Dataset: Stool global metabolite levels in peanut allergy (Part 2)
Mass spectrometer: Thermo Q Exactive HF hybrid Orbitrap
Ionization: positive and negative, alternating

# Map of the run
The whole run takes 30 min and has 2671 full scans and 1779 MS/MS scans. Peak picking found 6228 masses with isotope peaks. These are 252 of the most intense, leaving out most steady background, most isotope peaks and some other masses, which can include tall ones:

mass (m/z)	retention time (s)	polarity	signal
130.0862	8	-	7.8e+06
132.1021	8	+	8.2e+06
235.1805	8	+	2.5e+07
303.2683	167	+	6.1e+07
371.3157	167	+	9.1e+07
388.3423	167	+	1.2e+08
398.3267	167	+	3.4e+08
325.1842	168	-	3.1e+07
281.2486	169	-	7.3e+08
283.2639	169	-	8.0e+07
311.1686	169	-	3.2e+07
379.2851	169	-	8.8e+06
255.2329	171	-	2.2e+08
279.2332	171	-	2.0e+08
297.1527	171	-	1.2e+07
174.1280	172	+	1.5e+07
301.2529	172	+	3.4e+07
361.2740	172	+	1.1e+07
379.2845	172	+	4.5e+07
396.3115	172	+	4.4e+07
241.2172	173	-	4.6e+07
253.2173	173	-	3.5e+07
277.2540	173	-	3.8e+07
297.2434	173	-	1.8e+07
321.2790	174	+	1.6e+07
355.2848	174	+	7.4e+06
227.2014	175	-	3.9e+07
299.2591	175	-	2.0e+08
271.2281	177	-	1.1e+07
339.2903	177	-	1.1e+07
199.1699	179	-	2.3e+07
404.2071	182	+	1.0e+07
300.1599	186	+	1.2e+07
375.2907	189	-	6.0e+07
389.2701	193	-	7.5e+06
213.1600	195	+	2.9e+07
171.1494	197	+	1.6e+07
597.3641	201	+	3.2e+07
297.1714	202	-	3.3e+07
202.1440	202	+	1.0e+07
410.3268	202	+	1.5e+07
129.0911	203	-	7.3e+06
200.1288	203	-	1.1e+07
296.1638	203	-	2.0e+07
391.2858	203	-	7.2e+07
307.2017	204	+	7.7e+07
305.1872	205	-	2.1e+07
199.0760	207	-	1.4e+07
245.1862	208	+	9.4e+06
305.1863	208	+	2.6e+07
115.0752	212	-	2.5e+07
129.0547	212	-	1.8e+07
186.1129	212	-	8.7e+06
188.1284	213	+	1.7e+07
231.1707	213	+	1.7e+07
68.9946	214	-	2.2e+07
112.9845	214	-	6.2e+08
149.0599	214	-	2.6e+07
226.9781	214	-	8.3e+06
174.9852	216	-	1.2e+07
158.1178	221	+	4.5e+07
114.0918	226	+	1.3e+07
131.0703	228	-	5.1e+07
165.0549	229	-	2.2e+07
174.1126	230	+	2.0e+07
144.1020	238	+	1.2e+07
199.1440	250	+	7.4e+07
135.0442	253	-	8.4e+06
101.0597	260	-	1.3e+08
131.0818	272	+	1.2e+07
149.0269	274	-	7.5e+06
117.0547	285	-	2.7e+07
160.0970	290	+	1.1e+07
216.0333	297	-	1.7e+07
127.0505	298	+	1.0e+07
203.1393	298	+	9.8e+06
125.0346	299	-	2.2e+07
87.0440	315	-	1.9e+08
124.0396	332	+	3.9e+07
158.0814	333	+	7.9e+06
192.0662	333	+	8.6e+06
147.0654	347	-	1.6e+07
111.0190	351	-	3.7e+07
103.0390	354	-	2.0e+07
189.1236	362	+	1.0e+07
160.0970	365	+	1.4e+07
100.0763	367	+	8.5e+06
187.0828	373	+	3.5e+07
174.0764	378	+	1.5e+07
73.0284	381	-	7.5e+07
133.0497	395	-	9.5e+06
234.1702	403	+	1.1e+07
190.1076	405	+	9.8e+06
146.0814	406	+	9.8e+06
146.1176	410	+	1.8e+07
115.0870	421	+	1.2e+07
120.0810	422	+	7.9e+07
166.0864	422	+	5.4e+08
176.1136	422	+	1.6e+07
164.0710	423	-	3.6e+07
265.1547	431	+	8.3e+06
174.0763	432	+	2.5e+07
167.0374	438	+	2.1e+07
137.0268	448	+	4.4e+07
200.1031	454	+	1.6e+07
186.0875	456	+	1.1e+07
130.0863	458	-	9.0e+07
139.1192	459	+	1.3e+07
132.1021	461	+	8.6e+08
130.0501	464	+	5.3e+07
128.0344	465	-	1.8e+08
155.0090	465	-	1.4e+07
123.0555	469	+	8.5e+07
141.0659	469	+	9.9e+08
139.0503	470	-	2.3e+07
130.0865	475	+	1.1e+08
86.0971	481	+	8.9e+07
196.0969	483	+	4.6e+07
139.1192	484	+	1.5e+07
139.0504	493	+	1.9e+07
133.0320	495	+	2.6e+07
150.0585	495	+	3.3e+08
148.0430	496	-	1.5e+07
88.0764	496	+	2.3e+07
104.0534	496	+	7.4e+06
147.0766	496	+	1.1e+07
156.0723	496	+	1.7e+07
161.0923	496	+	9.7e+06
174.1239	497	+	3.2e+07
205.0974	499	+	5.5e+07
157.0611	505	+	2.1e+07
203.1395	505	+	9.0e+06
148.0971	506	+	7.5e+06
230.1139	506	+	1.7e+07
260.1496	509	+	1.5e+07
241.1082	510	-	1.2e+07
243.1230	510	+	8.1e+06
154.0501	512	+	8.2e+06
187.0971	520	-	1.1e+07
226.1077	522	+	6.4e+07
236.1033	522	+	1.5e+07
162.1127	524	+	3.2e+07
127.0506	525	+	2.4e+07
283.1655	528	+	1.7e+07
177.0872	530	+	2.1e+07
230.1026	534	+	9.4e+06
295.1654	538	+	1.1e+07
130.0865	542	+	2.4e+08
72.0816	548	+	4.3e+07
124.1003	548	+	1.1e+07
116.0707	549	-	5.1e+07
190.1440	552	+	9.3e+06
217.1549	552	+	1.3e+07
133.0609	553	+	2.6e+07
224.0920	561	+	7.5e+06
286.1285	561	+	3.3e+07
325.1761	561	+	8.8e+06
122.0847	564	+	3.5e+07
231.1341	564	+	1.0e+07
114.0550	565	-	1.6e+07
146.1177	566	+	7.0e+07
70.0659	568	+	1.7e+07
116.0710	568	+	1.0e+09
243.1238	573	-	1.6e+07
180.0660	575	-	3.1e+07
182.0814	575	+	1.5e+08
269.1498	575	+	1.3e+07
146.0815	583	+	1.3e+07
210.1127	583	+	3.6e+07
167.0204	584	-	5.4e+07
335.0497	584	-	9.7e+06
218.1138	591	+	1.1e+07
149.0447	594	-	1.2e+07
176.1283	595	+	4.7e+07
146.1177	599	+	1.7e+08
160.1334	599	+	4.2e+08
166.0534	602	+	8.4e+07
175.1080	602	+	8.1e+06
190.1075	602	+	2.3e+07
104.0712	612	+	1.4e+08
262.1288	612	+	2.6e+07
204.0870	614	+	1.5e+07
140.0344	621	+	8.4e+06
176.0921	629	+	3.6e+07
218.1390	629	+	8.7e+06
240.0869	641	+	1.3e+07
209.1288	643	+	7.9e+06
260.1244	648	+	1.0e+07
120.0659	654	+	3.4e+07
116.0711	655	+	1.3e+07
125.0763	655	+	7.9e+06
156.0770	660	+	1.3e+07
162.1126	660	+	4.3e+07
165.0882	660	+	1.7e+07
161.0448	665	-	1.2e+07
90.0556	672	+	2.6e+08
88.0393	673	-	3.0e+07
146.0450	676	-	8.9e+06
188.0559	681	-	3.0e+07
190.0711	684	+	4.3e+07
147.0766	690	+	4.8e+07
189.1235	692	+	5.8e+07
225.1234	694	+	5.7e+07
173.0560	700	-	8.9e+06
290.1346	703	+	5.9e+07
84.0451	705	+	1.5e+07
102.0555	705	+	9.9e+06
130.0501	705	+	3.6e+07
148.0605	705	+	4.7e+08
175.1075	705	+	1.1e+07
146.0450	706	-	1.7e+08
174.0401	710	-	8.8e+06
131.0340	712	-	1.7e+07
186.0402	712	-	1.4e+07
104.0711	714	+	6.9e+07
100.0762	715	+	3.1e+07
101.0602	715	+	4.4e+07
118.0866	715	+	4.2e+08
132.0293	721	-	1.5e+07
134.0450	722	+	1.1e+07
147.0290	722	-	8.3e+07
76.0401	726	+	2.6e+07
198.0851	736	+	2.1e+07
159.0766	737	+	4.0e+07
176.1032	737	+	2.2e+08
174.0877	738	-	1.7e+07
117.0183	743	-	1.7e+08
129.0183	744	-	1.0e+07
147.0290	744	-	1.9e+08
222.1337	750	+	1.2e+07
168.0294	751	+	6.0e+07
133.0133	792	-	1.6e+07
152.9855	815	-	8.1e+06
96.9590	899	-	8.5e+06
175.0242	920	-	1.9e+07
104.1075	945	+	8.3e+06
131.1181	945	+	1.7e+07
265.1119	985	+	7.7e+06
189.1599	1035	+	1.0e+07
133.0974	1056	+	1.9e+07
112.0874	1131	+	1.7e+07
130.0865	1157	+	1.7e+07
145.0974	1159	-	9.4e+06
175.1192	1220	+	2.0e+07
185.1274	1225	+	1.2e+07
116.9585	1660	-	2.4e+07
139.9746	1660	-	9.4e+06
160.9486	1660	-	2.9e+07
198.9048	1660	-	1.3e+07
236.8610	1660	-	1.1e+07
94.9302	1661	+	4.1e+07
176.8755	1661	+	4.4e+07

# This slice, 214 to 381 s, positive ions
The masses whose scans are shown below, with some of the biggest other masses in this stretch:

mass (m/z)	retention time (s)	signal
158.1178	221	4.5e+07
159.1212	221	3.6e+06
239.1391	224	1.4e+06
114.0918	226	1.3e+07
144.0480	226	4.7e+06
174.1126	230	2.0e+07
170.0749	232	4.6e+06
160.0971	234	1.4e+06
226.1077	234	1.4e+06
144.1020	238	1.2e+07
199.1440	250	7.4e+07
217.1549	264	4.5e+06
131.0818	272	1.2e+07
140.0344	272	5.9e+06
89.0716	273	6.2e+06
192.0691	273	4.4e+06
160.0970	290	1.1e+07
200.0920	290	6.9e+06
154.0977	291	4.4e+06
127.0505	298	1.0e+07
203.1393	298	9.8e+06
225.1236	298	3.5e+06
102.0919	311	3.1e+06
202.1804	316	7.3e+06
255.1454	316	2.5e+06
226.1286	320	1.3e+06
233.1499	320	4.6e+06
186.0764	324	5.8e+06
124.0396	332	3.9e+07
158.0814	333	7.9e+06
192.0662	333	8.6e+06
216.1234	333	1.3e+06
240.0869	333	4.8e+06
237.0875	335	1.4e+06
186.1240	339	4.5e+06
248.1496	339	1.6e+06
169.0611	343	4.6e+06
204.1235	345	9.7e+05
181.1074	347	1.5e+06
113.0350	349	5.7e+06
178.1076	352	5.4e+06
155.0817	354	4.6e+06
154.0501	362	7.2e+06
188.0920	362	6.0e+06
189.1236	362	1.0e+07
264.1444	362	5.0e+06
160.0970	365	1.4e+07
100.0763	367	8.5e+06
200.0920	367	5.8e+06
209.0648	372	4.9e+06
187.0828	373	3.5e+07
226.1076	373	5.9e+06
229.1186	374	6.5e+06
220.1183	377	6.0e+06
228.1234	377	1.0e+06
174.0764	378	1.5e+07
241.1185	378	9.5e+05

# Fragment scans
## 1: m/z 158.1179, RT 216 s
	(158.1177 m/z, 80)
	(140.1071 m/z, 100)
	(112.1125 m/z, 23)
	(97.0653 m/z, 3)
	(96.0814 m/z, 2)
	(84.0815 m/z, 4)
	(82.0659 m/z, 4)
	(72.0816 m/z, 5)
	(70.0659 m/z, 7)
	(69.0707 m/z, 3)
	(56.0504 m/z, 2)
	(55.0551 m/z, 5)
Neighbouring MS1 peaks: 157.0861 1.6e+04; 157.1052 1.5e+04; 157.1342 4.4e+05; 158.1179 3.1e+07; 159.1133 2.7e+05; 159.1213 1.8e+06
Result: Ion C8H16NO2+, likely [M+H]+ of C8H15NO2; structure open.
Assigned peaks: m/z 158.1177 C8H16NO2+ precursor; m/z 140.1071 C8H14NO+ (loss of H2O); m/z 112.1125 C7H14N+ (loss of CH2O2); m/z 82.0659 C5H8N+ (loss of C3H8O2); m/z 72.0816 C4H10N+ (loss of C4H6O2); m/z 70.0659 C4H8N+ (loss of C4H8O2); m/z 55.0551 C4H7+

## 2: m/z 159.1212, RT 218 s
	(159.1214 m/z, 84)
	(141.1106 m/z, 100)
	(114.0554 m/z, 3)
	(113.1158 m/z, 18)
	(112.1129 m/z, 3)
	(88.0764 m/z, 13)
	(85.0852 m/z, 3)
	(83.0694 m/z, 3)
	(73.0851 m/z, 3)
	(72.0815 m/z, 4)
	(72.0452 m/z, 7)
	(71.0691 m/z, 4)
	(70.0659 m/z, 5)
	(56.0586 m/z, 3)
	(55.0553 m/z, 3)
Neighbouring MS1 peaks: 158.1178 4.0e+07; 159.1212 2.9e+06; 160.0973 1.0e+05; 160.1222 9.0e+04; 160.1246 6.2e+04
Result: Ion formula C8H16NO2+; adduct and structure open. What was isolated is the M+1 isotope of that ion.

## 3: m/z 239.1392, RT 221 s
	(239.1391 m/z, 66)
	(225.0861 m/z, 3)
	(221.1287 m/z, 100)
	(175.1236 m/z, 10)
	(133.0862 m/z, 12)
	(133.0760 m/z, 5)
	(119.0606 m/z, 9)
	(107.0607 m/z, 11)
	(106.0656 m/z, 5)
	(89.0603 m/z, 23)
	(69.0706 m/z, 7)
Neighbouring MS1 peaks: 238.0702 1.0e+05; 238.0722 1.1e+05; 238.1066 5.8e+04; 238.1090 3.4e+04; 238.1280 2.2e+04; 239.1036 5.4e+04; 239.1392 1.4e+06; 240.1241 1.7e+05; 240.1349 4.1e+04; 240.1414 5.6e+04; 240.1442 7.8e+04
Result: Ion C12H19N2O3+, likely [M+H]+ of C12H18N2O3; structure open. Likely class: Carboxylic acids and derivatives.
Assigned peaks: m/z 239.1391 C12H19N2O3+ precursor; m/z 221.1287 C12H17N2O2+ (loss of H2O); m/z 175.1236 C11H15N2+ (loss of CH2O2 + H2O); m/z 133.0760 C8H9N2+; m/z 119.0606 C7H7N2+; m/z 107.0607 C6H7N2+; m/z 106.0656 C7H8N+; m/z 69.0706 C5H9+

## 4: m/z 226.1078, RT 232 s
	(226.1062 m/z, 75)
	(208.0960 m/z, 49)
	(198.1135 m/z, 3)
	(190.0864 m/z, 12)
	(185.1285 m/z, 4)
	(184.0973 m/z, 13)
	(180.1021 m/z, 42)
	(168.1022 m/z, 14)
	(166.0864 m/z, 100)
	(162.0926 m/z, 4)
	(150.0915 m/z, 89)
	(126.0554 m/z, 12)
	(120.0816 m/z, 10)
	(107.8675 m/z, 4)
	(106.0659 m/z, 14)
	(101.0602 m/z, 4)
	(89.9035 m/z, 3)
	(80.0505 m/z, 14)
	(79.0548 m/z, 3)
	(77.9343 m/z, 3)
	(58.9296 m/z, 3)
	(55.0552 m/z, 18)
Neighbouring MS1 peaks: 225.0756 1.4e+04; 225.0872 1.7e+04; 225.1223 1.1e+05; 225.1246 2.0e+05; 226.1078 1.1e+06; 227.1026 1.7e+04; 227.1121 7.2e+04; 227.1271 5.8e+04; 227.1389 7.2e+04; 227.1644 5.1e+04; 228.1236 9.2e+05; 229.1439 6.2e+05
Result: Ion C11H16NO4+, likely [M+H]+ of C11H15NO4; structure open.
Structure candidates for C11H15NO4 [M+H]+, most likely first: O=C(O)CCCCn1cccc1C(=O)CO (in silico), p=0.12; not listed, p=0.88
Assigned peaks: m/z 226.1062 C11H16NO4+ precursor; m/z 208.0960 C11H14NO3+ (loss of H2O); m/z 190.0864 C11H12NO2+ (loss of 2 H2O); m/z 184.0973 C9H14NO3+ (loss of C2H2O); m/z 180.1021 C10H14NO2+ (loss of CH2O2); m/z 168.1022 C9H14NO2+ (loss of C2H2O2); m/z 166.0864 C9H12NO2+ (loss of C2H4O2); m/z 150.0915 C9H12NO+ (loss of C2H4O3); m/z 126.0554 C6H8NO2+; m/z 120.0816 C8H10N+; m/z 106.0659 C7H8N+; m/z 101.0602 C5H9O2+; m/z 80.0505 C5H6N+; m/z 55.0552 C4H7+

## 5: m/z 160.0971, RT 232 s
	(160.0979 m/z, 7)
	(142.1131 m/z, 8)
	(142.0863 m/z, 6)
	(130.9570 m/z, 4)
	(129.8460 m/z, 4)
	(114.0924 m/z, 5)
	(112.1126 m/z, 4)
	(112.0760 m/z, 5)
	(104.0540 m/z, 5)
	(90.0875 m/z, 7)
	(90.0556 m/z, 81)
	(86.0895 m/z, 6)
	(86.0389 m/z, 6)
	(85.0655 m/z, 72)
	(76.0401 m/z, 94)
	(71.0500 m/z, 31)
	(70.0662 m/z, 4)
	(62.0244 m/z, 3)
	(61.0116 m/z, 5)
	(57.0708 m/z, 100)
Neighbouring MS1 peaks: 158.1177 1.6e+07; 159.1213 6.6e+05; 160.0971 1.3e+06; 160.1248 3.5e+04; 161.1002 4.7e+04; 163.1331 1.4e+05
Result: Ion formula C7H14NO3+; adduct and structure open.
Structure candidates for C7H13NO3 [M+H]+, most likely first: Isovalerylglycine, CC(C)CC(=O)NCC(=O)O, p=0.31; Gly-C5:0, CCCCC(=O)NCC(=O)O, p=0.14; 2-methylbutyrylglycine, CCC(C)C(=O)NCC(=O)O, p=0.09; not listed, p=0.46
Assigned peaks: m/z 160.0979 C7H14NO3+ precursor; m/z 142.0863 C7H12NO2+ (loss of H2O); m/z 114.0924 C6H12NO+ (loss of CH2O2); m/z 112.0760 C6H10NO+ (loss of CH4O2); m/z 90.0556 C3H8NO2+ (loss of C4H6O); m/z 85.0655 C5H9O+ (loss of C2H5NO2); m/z 76.0401 C2H6NO2+ (loss of C5H8O); m/z 71.0500 C4H7O+ (loss of C3H7NO2); m/z 70.0662 C4H8N+ (loss of C3H6O3); m/z 57.0708 C4H9+

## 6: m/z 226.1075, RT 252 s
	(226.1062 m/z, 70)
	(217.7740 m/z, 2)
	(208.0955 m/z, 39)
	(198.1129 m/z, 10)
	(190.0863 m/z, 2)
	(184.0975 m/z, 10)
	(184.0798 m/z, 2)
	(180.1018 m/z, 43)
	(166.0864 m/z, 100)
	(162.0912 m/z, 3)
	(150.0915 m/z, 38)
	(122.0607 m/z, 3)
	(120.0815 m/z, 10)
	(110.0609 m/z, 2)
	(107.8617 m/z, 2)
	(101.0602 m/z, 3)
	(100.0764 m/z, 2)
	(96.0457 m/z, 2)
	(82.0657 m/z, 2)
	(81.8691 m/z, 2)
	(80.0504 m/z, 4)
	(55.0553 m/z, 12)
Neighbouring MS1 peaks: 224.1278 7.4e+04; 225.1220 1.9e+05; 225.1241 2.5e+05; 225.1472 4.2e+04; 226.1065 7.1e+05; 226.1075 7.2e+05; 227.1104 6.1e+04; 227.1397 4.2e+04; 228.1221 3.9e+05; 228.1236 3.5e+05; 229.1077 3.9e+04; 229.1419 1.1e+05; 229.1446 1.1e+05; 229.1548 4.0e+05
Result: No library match. Formula: undetermined. Mass differences fit C2H2O to 184.0975, CH2O2 to 180.1018, C2H4O2 to 166.0864. Small ions: 120.0815 C8H10N+, 55.0553 C4H7+.

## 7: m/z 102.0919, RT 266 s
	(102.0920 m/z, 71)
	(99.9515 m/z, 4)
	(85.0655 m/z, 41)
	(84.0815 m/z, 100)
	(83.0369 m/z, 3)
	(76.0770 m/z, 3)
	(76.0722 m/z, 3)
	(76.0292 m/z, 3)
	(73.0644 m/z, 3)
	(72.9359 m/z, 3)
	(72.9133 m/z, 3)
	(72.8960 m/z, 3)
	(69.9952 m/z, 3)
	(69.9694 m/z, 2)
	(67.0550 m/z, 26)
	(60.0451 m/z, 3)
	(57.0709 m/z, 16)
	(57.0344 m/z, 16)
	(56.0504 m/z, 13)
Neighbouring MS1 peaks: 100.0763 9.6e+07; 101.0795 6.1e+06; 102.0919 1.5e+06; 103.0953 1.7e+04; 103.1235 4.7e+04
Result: Ion formula C5H12NO+; adduct and structure open.
Assigned peaks: m/z 102.0920 C5H12NO+ precursor; m/z 85.0655 C5H9O+ (loss of NH3); m/z 84.0815 C5H10N+ (loss of H2O); m/z 67.0550 C5H7+ (loss of H2O + NH3); m/z 57.0709 C4H9+ (loss of CH3NO); m/z 57.0344 C3H5O+ (loss of C2H7N); m/z 56.0504 C3H6N+ (loss of C2H6O)

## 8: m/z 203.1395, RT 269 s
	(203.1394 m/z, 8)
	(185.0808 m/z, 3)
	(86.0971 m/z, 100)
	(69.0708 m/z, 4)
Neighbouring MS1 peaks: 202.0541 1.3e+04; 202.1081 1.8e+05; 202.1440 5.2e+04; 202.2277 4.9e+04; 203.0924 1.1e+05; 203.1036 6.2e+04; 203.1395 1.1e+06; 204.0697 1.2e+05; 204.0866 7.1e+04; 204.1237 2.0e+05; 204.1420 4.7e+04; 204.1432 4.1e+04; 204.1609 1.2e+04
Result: Ion C9H19N2O3+, likely [M+H]+ of C9H18N2O3; structure open.
Structure candidates for C9H18N2O3 [M+H]+, most likely first: Ala-Ile, CCC(C)C(NC(=O)C(C)N)C(=O)O, p=0.24; Ala-Leu, CC(C)CC(NC(=O)C(C)N)C(=O)O, p=0.04; not listed, p=0.72
Assigned peaks: m/z 203.1394 C9H19N2O3+ precursor; m/z 86.0971 C5H12N+

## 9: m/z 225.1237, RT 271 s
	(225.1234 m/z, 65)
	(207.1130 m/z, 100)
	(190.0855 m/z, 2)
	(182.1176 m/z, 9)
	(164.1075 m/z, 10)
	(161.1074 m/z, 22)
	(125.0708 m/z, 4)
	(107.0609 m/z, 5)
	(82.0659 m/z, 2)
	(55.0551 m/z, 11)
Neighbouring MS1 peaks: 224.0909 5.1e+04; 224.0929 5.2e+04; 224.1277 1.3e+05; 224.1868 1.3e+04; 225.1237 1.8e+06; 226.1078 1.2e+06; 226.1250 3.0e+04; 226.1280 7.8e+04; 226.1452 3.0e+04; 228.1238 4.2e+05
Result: Ion C11H17N2O3+, likely [M+H]+ of C11H16N2O3; structure open.
Assigned peaks: m/z 225.1234 C11H17N2O3+ precursor; m/z 207.1130 C11H15N2O2+ (loss of H2O); m/z 182.1176 C10H16NO2+ (loss of HNCO); m/z 164.1075 C10H14NO+ (loss of CH3NO2); m/z 161.1074 C10H13N2+ (loss of CH2O2 + H2O); m/z 125.0708 C6H9N2O+; m/z 107.0609 C6H7N2+; m/z 55.0551 C4H7+

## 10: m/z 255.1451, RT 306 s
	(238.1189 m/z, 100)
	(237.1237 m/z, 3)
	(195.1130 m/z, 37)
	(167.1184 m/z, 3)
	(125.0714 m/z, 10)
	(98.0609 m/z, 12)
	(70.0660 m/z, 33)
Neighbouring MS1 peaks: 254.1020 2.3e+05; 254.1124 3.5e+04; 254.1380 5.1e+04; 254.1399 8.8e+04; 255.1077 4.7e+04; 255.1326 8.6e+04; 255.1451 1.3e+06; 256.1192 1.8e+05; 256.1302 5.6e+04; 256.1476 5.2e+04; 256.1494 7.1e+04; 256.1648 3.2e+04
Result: Ion C11H19N4O3+, likely [M+H]+ of C11H18N4O3; structure open.
Structure candidates for C11H18N4O3 [M+H]+, most likely first: NC(=O)NCCCC1NC(=O)C2CCCN2C1=O (in silico), p=0.20; not listed, p=0.80
Assigned peaks: m/z 238.1189 C11H16N3O3+ (loss of NH3); m/z 195.1130 C10H15N2O2+ (loss of CH4N2O); m/z 125.0714 C6H9N2O+; m/z 98.0609 C5H8NO+; m/z 70.0660 C4H8N+

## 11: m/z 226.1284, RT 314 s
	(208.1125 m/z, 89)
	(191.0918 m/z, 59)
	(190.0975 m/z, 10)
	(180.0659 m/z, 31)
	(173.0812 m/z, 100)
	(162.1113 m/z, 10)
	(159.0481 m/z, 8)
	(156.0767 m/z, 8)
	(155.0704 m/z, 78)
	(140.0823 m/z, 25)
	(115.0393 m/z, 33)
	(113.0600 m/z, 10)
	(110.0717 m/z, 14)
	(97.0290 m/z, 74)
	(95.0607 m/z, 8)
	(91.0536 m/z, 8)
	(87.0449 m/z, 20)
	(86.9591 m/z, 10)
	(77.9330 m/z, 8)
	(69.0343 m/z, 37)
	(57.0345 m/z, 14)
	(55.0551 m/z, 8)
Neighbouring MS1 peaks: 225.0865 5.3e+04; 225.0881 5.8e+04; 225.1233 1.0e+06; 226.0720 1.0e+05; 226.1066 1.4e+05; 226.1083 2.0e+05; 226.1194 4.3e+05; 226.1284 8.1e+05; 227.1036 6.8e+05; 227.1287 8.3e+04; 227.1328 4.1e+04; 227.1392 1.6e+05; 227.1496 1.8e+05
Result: Ion C8H20NO6+, likely [M+NH4]+ of C8H16O6; structure open.
Assigned peaks: m/z 191.0918 C8H15O5+ (loss of H2O + NH3); m/z 173.0812 C8H13O4+ (loss of 2 H2O + NH3); m/z 155.0704 C8H11O3+; m/z 115.0393 C5H7O3+; m/z 113.0600 C6H9O2+; m/z 97.0290 C5H5O2+; m/z 91.0536 C7H7+; m/z 87.0449 C4H7O2+; m/z 69.0343 C4H5O+; m/z 57.0345 C3H5O+; m/z 55.0551 C4H7+

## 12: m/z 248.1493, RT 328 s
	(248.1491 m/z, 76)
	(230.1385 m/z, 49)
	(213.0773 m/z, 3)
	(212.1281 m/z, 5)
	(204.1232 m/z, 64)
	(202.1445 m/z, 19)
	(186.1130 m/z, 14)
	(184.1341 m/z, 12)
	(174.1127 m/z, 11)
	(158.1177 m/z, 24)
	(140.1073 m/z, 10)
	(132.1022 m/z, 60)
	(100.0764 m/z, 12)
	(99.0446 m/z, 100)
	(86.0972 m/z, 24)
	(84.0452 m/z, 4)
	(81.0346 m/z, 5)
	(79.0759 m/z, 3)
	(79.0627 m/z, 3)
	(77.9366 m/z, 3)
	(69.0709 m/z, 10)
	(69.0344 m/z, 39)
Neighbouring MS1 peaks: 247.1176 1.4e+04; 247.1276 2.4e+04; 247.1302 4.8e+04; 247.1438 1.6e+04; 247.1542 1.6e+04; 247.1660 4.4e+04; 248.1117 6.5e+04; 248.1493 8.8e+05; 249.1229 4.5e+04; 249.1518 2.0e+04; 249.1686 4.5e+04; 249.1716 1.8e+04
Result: Ion C11H22NO5+, likely [M+H]+ of C11H21NO5; structure open. Likely class: Carboxylic acids and derivatives.
Assigned peaks: m/z 248.1491 C11H22NO5+ precursor; m/z 230.1385 C11H20NO4+ (loss of H2O); m/z 212.1281 C11H18NO3+ (loss of 2 H2O); m/z 204.1232 C9H18NO4+ (loss of C2H4O); m/z 202.1445 C10H20NO3+ (loss of CH2O2); m/z 186.1130 C9H16NO3+ (loss of C2H6O2); m/z 184.1341 C10H18NO2+ (loss of CH2O2 + H2O); m/z 174.1127 C8H16NO3+ (loss of C3H6O2); m/z 158.1177 C8H16NO2+ (loss of C3H6O3); m/z 140.1073 C8H14NO+; m/z 132.1022 C6H14NO2+; m/z 100.0764 C5H10NO+; m/z 99.0446 C5H7O2+; m/z 86.0972 C5H12N+; m/z 81.0346 C5H5O+; m/z 69.0709 C5H9+; m/z 69.0344 C4H5O+

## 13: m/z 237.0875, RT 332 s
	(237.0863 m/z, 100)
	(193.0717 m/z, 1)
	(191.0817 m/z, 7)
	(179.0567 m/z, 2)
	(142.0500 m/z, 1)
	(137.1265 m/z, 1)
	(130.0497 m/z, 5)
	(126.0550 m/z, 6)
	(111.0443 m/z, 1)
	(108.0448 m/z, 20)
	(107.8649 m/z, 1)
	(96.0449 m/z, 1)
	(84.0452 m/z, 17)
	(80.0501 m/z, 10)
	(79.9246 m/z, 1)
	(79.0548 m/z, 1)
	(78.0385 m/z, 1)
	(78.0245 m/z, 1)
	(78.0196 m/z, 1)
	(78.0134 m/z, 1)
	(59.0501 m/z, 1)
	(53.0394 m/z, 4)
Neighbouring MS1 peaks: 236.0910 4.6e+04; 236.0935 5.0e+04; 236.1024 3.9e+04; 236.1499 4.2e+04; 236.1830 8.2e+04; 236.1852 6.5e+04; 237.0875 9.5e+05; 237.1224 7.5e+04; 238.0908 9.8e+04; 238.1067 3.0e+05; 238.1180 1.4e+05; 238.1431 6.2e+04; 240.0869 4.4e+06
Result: Ion formula C11H13N2O4+; adduct and structure open. Likely class: Carboxylic acids and derivatives.
Assigned peaks: m/z 237.0863 C11H13N2O4+ precursor; m/z 191.0817 C10H11N2O2+ (loss of CH2O2); m/z 142.0500 C6H8NO3+ (loss of C5H5NO); m/z 130.0497 C5H8NO3+; m/z 126.0550 C6H8NO2+; m/z 111.0443 C6H7O2+; m/z 108.0448 C6H6NO+; m/z 96.0449 C5H6NO+; m/z 84.0452 C4H6NO+; m/z 80.0501 C5H6N+; m/z 79.0548 C6H7+; m/z 59.0501 C3H7O+; m/z 53.0394 C4H5+

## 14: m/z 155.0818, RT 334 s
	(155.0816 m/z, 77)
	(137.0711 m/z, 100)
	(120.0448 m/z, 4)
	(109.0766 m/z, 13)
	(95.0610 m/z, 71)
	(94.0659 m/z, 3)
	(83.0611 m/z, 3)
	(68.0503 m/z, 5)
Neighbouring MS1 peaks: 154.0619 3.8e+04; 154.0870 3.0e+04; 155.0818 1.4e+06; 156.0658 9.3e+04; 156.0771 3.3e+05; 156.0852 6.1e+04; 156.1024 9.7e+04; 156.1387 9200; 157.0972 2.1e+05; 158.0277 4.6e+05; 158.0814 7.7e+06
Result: Ion C7H11N2O2+, likely [M+H]+ of C7H10N2O2; structure open.
Structure candidates for C7H10N2O2 [M+H]+, most likely first: 3-(1-methylimidazol-4-yl)propanoic acid, Cn1cnc(CCC(=O)O)c1, p=0.23; not listed, p=0.77
Assigned peaks: m/z 155.0816 C7H11N2O2+ precursor; m/z 137.0711 C7H9N2O+ (loss of H2O); m/z 120.0448 C7H6NO+ (loss of H2O + NH3); m/z 109.0766 C6H9N2+ (loss of CH2O2); m/z 95.0610 C5H7N2+ (loss of C2H4O2); m/z 68.0503 C4H6N+ (loss of C3H5NO2)

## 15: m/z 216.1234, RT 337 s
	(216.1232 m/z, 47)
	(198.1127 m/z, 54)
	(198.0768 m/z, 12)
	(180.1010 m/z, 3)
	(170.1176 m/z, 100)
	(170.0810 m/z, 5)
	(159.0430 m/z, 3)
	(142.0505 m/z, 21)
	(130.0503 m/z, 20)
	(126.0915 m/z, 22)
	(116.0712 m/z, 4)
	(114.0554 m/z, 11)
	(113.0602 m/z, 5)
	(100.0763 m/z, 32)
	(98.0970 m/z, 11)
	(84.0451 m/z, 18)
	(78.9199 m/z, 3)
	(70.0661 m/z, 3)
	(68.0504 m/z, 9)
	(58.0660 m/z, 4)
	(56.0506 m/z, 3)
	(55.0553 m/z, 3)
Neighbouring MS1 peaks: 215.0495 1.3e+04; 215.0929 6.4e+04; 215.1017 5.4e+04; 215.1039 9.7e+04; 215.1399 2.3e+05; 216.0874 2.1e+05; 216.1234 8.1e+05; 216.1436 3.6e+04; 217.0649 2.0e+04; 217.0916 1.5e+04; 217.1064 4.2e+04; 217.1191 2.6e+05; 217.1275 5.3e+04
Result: Ion C10H18NO4+, likely [M+H]+ of C10H17NO4; structure open. Likely class: Carboxylic acids and derivatives.
Assigned peaks: m/z 216.1232 C10H18NO4+ precursor; m/z 198.1127 C10H16NO3+ (loss of H2O); m/z 170.1176 C9H16NO2+ (loss of CH2O2); m/z 170.0810 C8H12NO3+ (loss of C2H6O); m/z 142.0505 C6H8NO3+ (loss of C4H10O); m/z 130.0503 C5H8NO3+ (loss of C5H10O); m/z 126.0915 C7H12NO+ (loss of C3H6O3); m/z 114.0554 C5H8NO2+; m/z 113.0602 C6H9O2+; m/z 100.0763 C5H10NO+; m/z 98.0970 C6H12N+; m/z 84.0451 C4H6NO+; m/z 68.0504 C4H6N+; m/z 58.0660 C3H8N+

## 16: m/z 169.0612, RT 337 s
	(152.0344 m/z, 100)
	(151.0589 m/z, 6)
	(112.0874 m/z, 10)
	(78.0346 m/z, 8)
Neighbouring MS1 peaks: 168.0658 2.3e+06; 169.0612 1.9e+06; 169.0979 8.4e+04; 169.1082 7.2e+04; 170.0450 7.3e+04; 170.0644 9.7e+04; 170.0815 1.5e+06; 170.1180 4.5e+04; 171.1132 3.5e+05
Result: Ion formula C7H9N2O3+; adduct and structure open.
Structure candidates for C7H8N2O3 [M+H]+, most likely first: 3-hydrazinyl-4-hydroxybenzoic acid, NNc1cc(C(=O)O)ccc1O, p=0.16; 5-hydrazinyl-2-hydroxybenzoic acid, NNc1ccc(O)c(C(=O)O)c1, p=0.05; NNc1c(O)cccc1C(=O)O (in silico), p=0.04; 3-hydrazinyl-2-hydroxybenzoic acid, NNc1cccc(C(=O)O)c1O, p=0.04; not listed, p=0.71
Assigned peaks: m/z 152.0344 C7H6NO3+ (loss of NH3); m/z 78.0346 C5H4N+ (loss of C2H5NO3)

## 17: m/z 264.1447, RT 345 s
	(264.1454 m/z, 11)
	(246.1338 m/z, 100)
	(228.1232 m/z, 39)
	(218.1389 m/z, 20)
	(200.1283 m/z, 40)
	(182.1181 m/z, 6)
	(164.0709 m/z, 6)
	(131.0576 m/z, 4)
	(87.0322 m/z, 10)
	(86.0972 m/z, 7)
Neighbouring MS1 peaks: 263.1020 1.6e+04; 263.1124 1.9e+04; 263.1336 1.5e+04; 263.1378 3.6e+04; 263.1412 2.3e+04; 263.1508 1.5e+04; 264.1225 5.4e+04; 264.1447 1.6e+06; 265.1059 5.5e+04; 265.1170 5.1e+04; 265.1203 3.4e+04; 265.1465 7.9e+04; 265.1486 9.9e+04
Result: Ion C11H22NO6+, likely [M+H]+ of C11H21NO6; structure open. Likely class: Carboxylic acids and derivatives.
Structure candidates for C11H21NO6 [M+H]+, most likely first: CC(C)CC(NCC(=O)C(O)C(O)CO)C(=O)O, p=0.19; CC(C)CC(NCC1(O)OCC(O)C1O)C(=O)O (in silico), p=0.11; CCC(C)C(NCC(=O)C(O)C(O)CO)C(=O)O, p=0.04; not listed, p=0.66
Assigned peaks: m/z 264.1454 C11H22NO6+ precursor; m/z 246.1338 C11H20NO5+ (loss of H2O); m/z 228.1232 C11H18NO4+ (loss of 2 H2O); m/z 218.1389 C10H20NO4+ (loss of CH2O2); m/z 200.1283 C10H18NO3+ (loss of CH2O2 + H2O); m/z 182.1181 C10H16NO2+; m/z 164.0709 C9H10NO2+; m/z 86.0972 C5H12N+

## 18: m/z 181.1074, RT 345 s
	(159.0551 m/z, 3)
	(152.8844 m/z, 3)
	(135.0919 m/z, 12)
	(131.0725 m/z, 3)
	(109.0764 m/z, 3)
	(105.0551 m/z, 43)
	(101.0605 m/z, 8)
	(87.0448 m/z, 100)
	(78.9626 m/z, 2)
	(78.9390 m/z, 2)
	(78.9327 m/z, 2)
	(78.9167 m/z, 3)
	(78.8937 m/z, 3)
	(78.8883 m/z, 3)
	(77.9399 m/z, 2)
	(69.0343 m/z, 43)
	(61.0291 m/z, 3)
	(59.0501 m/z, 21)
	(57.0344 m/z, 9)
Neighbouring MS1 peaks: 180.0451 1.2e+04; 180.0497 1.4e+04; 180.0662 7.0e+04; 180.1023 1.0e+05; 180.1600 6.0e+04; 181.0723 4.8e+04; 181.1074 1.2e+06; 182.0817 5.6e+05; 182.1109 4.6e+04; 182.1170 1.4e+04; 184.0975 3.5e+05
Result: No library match. Formula candidates: C7H17O5+, score 0.86. Top candidate: [M+H]+ of C7H16O5. If C7H17O5+: fragment formulas: 105.0551 C4H9O3+, 101.0605 C5H9O2+, 87.0448 C4H7O2+, 69.0343 C4H5O+, 59.0501 C3H7O+, 57.0344 C3H5O+.

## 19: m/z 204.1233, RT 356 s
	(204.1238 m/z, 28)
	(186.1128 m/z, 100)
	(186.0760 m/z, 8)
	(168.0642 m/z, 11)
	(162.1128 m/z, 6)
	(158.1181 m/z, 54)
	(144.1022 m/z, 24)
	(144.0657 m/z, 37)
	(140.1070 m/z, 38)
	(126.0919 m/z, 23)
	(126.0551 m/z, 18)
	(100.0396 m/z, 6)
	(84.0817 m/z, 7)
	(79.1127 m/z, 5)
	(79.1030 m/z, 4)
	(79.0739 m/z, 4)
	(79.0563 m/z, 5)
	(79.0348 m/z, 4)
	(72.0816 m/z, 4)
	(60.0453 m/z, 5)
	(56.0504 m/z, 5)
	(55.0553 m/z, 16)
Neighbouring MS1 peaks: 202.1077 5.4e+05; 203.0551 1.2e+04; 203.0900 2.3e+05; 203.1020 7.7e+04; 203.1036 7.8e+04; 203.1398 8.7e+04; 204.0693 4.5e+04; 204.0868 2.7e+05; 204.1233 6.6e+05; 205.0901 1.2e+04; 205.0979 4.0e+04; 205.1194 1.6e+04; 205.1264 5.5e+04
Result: This mass peaks at the same time as that of scan 12, whose fragments include this mass, so it may be a piece formed before the scan. From this scan alone: Ion formula C9H18NO4+; adduct and structure open.
Assigned peaks: m/z 204.1238 C9H18NO4+ precursor; m/z 186.1128 C9H16NO3+ (loss of H2O); m/z 162.1128 C7H16NO3+ (loss of C2H2O); m/z 158.1181 C8H16NO2+ (loss of CH2O2); m/z 144.1022 C7H14NO2+ (loss of C2H4O2); m/z 144.0657 C6H10NO3+ (loss of C3H8O); m/z 140.1070 C8H14NO+ (loss of CH2O2 + H2O); m/z 126.0919 C7H12NO+ (loss of C2H6O3); m/z 126.0551 C6H8NO2+; m/z 100.0396 C4H6NO2+; m/z 84.0817 C5H10N+; m/z 60.0453 C2H6NO+; m/z 56.0504 C3H6N+; m/z 55.0553 C4H7+

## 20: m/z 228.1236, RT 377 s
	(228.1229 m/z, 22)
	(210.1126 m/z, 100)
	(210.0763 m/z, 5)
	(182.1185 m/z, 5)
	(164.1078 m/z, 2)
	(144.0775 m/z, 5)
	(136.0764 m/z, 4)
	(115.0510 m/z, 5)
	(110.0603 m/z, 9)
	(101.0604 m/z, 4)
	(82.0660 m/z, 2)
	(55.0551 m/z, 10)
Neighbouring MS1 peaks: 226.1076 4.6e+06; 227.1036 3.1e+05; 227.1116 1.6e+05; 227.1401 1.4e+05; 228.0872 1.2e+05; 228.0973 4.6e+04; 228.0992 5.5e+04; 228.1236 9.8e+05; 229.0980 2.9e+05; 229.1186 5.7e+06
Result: Ion C11H18NO4+, likely [M+H]+ of C11H17NO4; structure open.
Assigned peaks: m/z 228.1229 C11H18NO4+ precursor; m/z 210.1126 C11H16NO3+ (loss of H2O); m/z 182.1185 C10H16NO2+ (loss of CH2O2); m/z 110.0603 C6H8NO+; m/z 55.0551 C4H7+

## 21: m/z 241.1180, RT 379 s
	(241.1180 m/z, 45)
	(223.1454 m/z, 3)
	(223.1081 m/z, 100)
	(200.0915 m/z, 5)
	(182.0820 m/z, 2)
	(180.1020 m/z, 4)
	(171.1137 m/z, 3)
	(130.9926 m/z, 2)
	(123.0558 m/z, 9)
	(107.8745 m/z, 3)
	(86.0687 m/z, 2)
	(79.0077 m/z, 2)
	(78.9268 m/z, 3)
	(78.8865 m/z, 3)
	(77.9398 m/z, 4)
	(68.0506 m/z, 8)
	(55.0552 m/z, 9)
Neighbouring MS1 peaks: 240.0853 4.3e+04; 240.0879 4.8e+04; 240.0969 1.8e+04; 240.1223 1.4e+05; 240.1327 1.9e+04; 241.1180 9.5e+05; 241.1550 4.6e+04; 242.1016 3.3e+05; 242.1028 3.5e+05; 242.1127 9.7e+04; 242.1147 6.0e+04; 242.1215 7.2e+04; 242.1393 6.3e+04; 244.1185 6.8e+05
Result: Ion formula probably C11H17N2O4+.
Assigned peaks: m/z 241.1180 C11H17N2O4+ precursor; m/z 223.1081 C11H15N2O3+ (loss of H2O); m/z 200.0915 C9H14NO4+ (loss of C2H3N); m/z 180.1020 C10H14NO2+ (loss of CH3NO2); m/z 123.0558 C6H7N2O+; m/z 68.0506 C4H6N+; m/z 55.0552 C4H7+

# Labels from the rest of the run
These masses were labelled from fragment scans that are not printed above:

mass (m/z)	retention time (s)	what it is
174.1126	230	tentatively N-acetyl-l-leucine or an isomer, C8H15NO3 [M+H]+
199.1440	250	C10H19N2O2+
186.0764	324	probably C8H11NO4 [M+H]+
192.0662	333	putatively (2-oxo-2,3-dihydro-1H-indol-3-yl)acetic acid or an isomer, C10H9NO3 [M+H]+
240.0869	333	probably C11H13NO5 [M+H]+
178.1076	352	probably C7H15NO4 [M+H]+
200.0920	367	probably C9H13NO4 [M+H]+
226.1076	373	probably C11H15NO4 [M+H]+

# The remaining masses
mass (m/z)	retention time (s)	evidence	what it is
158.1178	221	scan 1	probably C8H15NO2 [M+H]+
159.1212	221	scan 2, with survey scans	probably an isotope peak of 158.1178
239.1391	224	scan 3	probably C12H18N2O3 [M+H]+
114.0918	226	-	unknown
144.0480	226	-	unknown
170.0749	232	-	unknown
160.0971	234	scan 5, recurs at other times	C7H14NO3+ (perhaps background, or a peak's tail)
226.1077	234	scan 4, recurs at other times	probably C11H15NO4 [M+H]+ (perhaps background, or a peak's tail)
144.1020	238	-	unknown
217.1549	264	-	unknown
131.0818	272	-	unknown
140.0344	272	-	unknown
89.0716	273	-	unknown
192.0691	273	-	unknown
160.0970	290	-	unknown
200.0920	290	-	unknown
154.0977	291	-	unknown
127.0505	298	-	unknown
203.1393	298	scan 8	probably C9H18N2O3 [M+H]+
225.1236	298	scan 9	probably C11H16N2O3 [M+H]+
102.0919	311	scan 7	C5H12NO+
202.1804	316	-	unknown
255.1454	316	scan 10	probably C11H18N4O3 [M+H]+
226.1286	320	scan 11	probably C8H16O6 [M+NH4]+
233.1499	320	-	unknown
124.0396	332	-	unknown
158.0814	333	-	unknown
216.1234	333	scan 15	probably C10H17NO4 [M+H]+
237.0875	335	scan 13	C11H13N2O4+
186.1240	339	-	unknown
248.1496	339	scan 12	probably C11H21NO5 [M+H]+
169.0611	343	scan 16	C7H9N2O3+
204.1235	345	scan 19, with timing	C9H18NO4+, probably an in-source fragment of the molecule that gives 248.1496 (C11H21NO5)
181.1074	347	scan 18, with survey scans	probably an isotope peak of 178.1076
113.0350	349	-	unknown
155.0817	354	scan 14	probably C7H10N2O2 [M+H]+
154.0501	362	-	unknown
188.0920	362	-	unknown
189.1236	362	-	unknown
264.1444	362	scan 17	probably C11H21NO6 [M+H]+
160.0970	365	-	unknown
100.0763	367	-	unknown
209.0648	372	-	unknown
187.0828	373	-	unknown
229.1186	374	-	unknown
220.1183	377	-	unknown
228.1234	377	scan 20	probably C11H17NO4 [M+H]+
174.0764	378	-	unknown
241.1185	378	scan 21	tentatively C11H17N2O4+

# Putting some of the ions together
- At 339 s, 2 masses probably come from one molecule, C11H21NO5: 248.1496 [M+H]+ and 204.1235 fragment.